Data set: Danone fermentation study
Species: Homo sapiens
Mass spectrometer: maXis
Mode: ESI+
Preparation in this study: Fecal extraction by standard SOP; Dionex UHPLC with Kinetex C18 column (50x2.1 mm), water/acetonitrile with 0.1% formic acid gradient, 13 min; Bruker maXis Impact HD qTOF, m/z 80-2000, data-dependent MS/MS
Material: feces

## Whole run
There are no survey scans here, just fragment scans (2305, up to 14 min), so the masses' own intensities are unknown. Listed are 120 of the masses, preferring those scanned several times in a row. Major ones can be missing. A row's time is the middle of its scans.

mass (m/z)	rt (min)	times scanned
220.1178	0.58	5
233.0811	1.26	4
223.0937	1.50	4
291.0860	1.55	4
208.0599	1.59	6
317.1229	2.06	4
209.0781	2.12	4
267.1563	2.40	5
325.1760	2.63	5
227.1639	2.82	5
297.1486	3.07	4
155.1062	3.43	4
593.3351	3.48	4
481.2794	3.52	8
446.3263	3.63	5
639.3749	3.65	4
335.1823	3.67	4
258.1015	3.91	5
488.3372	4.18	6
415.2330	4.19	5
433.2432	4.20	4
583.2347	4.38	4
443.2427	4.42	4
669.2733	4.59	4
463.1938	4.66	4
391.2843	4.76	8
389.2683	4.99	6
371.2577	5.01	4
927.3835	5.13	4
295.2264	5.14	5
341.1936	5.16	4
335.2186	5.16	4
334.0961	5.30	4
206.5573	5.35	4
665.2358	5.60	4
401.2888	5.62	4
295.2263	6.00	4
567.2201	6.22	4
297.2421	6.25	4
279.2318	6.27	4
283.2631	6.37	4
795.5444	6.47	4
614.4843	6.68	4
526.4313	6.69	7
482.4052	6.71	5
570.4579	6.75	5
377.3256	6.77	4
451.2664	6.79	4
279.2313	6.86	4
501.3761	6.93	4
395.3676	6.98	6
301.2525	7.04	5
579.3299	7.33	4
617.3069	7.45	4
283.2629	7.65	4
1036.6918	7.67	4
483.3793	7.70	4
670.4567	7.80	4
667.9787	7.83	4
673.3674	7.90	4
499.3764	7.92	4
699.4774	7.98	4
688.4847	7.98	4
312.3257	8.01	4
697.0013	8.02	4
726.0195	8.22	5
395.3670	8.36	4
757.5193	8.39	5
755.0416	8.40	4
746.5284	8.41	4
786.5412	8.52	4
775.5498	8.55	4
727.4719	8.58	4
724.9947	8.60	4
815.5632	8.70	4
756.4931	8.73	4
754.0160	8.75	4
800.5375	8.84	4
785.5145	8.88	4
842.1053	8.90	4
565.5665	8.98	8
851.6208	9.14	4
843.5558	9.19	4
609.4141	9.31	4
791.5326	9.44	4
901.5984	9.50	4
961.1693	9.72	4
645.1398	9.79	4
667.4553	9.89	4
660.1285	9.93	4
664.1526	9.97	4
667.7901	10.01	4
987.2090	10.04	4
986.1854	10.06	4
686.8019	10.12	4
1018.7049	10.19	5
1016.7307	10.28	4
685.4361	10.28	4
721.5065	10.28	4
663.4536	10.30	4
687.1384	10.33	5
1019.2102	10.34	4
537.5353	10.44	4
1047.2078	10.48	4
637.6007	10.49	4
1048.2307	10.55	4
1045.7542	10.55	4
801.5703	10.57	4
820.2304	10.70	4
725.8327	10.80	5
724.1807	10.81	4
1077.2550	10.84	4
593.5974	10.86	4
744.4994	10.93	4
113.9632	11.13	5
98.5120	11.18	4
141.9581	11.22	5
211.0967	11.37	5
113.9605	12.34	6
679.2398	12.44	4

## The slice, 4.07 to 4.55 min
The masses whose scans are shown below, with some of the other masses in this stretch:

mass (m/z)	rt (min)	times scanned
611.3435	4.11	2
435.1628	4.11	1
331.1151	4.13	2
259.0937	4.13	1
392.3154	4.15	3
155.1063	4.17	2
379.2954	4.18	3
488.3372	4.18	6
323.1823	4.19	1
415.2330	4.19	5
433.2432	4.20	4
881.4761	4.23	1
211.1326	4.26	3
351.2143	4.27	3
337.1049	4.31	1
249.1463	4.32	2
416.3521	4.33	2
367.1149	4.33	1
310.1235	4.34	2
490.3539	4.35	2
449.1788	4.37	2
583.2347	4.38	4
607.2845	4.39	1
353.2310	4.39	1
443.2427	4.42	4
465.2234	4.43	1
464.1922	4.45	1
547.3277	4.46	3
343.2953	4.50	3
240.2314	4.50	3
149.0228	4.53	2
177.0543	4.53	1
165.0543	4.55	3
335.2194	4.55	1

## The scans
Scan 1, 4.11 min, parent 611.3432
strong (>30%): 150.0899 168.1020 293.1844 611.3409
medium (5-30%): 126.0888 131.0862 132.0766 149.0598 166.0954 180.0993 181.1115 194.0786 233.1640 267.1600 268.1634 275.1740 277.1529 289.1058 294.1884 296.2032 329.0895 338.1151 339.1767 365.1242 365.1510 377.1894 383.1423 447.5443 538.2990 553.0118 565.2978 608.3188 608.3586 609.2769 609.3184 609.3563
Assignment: C33H47N4O7+; most likely C33H46N4O7 as [M+H]+. No structure assigned. (p = 0.79) Class: Tetrapyrroles and derivatives. A better scan would help confirm this.

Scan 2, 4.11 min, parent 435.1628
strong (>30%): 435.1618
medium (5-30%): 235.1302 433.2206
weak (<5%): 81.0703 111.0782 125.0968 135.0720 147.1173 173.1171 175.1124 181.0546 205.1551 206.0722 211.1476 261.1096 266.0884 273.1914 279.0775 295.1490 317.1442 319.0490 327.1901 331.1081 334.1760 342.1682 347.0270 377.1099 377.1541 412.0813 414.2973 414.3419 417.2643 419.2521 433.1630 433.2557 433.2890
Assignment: Ion formula probably C20H28NaO9+. A better scan would help confirm this.

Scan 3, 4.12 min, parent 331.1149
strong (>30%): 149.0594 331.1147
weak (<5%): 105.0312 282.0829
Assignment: Fragments: 149.0594 C9H9O2+, 105.0312 C5H6NaO+. Ion formula probably C16H20NaO6+. (p = 0.83)

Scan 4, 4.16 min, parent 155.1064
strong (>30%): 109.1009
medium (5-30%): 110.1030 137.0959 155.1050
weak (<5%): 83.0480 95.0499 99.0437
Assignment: Fragments: 137.0959 C9H13O+, 109.1009 C8H13+, 99.0437 C5H7O2+. C9H15O2+; most likely C9H14O2 as [M+H]+. No structure assigned. (p = 0.98).
Ranked candidates for C9H14O2 [M+H]+: 2-nonen-4-olide, CCCCCC1C=CC(=O)O1: 0.43; 2-butan-2-yl-2,3-dihydropyran-6-one, CCC(C)C1CC=CC(=O)O1: 0.05; 2-butyl-3-methyl-2H-furan-5-one, CCCCC1OC(=O)C=C1C: 0.03; something else: 0.49

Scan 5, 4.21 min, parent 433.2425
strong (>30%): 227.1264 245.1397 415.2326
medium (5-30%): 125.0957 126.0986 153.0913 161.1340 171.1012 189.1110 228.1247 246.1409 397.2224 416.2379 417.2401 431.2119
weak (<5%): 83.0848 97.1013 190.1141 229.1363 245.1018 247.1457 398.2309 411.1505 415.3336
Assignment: Fragments: 415.2326 C21H35O8+, 397.2224 C21H33O7+, 227.1264 C12H19O4+, 189.1110 C9H17O4+, 153.0913 C9H13O2+, 125.0957 C8H13O+. Ion formula probably C21H37O9+.

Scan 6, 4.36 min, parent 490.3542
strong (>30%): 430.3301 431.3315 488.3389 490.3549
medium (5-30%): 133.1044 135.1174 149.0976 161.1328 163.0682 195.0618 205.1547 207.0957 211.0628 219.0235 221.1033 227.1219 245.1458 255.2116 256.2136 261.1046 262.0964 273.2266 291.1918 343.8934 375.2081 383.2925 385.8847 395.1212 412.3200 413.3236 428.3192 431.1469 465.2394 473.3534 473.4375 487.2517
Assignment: By mass alone: 161.1328 C12H17+.

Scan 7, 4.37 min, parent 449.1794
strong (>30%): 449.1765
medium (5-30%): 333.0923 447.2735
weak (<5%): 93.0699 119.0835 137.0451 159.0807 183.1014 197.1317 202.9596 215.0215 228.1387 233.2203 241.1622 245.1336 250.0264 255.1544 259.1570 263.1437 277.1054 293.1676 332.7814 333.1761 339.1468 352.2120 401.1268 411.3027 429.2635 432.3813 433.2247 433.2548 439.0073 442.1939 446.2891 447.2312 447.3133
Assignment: Ion formula probably C21H30NaO9+. A better scan would help confirm this.

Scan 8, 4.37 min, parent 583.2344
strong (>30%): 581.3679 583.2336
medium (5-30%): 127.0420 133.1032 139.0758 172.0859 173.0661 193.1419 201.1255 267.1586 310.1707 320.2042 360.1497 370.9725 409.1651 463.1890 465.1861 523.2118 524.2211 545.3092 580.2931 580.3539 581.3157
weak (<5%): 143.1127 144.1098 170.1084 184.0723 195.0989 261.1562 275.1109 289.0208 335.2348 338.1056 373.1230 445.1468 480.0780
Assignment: Mass differences fit C2H4O2 to 523.2118. Ion formula probably C26H40NaO13+. A better scan would help confirm this.

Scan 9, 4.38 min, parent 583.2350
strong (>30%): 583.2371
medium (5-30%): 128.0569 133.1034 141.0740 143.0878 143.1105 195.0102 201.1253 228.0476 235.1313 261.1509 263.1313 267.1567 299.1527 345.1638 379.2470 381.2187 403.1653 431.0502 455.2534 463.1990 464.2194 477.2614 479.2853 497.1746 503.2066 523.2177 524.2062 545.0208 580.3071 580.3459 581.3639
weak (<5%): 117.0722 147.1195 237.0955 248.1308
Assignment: Composition C26H40NaO13+; not identified further. A better scan would help confirm this.

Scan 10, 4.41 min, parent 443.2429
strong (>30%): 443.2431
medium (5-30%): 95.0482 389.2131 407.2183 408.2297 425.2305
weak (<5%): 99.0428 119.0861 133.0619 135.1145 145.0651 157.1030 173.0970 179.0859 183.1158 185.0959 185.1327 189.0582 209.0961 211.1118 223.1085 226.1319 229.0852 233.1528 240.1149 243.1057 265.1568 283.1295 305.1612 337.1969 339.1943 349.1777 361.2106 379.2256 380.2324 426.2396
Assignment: Mass differences fit H2O to 425.2305, CH2O2 + H2O to 379.2256. Assigned product ions: 425.2305 C26H33O5+, 379.2256 C25H31O3+, 349.1777 C23H25O3+, 95.0482 C6H7O+. Composition C26H35O6+; not identified further.

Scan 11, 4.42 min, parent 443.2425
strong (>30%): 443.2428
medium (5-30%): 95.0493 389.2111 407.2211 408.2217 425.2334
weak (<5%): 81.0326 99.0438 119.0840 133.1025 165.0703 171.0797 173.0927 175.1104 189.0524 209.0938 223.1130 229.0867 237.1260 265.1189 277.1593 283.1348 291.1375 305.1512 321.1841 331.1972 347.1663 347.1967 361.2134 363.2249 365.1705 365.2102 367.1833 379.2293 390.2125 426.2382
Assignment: Mass differences fit 2 H2O to 407.2211, 3 H2O to 389.2111. Composition C26H35O6+; not identified further. A better scan would help confirm this. (p = 0.94).
Ranked candidates for C26H34O6 [M+H]+: CC1(C)C(=O)CCC2(C)C1CC(O)C1(C)C2CCC2(C)C(c3ccoc3)OC(=O)C3OC321: 0.08; CC12C(=O)CC3C(C)(C1=CCC2c1ccoc1)C(O)C1OCC2(C)C(O)CC(O)C3(C)C12: 0.04; something else: 0.88

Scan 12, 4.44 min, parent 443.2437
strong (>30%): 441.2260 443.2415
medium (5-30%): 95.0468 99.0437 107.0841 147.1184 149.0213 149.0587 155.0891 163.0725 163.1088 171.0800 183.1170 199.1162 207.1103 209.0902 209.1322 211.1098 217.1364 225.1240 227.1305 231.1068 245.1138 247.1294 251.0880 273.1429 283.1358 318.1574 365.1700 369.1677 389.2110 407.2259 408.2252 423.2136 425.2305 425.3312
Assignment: Mass differences fit 3 H2O to 389.2110. Composition C26H35O6+; not identified further. A better scan would help confirm this.

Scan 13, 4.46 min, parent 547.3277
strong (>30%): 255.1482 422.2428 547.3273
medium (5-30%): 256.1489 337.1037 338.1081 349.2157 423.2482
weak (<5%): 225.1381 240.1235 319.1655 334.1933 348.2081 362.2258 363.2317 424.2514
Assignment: Fragments: 422.2428 C25H32N3O3+, 349.2157 C24H29O2+, 255.1482 C16H19N2O+. C32H43N4O4+; most likely C32H42N4O4 as [M+H]+. No structure assigned. (p = 0.76) Class: Tetrapyrroles and derivatives.

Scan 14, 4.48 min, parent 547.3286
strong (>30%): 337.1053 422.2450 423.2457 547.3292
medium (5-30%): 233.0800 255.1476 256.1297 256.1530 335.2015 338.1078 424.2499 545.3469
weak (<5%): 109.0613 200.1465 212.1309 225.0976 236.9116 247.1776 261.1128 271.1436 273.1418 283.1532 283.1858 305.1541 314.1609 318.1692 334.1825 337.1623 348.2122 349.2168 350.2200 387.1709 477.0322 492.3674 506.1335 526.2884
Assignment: C32H43N4O4+; most likely C32H42N4O4 as [M+H]+. No structure assigned. (p = 0.75) Class: Tetrapyrroles and derivatives. A better scan would help confirm this.

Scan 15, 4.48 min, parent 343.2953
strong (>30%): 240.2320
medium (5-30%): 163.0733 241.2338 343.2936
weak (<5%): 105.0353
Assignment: Ion formula probably C19H39N2O3+. A better scan would help confirm this. (p = 0.87)

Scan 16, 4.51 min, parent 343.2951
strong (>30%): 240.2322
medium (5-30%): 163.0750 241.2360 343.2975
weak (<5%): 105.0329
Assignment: Assigned product ions: 240.2322 C15H30NO+, 163.0750 C10H11O2+. Composition C19H39N2O3+; not identified further. (p = 1.00) Class: Carboxylic acids and derivatives.

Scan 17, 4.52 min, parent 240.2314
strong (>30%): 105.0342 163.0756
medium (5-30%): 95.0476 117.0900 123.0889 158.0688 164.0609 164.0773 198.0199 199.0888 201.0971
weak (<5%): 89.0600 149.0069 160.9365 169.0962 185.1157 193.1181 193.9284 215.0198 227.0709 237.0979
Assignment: Ion formula probably C15H30NO+. Possibly formed in the source. Much of the strong signal is not assigned to this ion.

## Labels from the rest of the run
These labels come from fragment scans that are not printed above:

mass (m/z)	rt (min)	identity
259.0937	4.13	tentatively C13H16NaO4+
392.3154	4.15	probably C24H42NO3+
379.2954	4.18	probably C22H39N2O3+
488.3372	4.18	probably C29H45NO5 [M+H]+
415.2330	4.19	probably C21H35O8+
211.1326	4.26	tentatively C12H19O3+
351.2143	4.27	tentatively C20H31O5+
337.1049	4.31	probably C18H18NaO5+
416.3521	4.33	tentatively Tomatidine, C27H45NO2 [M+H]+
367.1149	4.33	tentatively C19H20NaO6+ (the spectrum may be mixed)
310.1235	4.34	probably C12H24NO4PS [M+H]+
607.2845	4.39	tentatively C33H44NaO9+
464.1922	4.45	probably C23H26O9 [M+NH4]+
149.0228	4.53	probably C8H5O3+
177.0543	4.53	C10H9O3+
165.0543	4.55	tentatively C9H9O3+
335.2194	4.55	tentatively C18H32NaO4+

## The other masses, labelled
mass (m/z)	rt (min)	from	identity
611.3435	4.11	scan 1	probably C33H46N4O7 [M+H]+
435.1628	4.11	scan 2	tentatively C20H28NaO9+
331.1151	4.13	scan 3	tentatively C16H20NaO6+
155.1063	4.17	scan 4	probably C9H14O2 [M+H]+
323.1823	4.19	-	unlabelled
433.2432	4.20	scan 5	tentatively C21H37O9+
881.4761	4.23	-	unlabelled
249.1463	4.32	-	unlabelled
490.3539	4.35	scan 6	unlabelled
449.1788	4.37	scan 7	tentatively C21H30NaO9+
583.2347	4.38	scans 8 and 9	tentatively C26H40NaO13+
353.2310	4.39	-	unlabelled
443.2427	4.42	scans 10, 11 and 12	probably C26H35O6+
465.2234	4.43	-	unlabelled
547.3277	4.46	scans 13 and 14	probably C32H42N4O4 [M+H]+
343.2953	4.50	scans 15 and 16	tentatively C19H39N2O3+
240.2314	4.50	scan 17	tentatively C15H30NO+ (the spectrum may be mixed)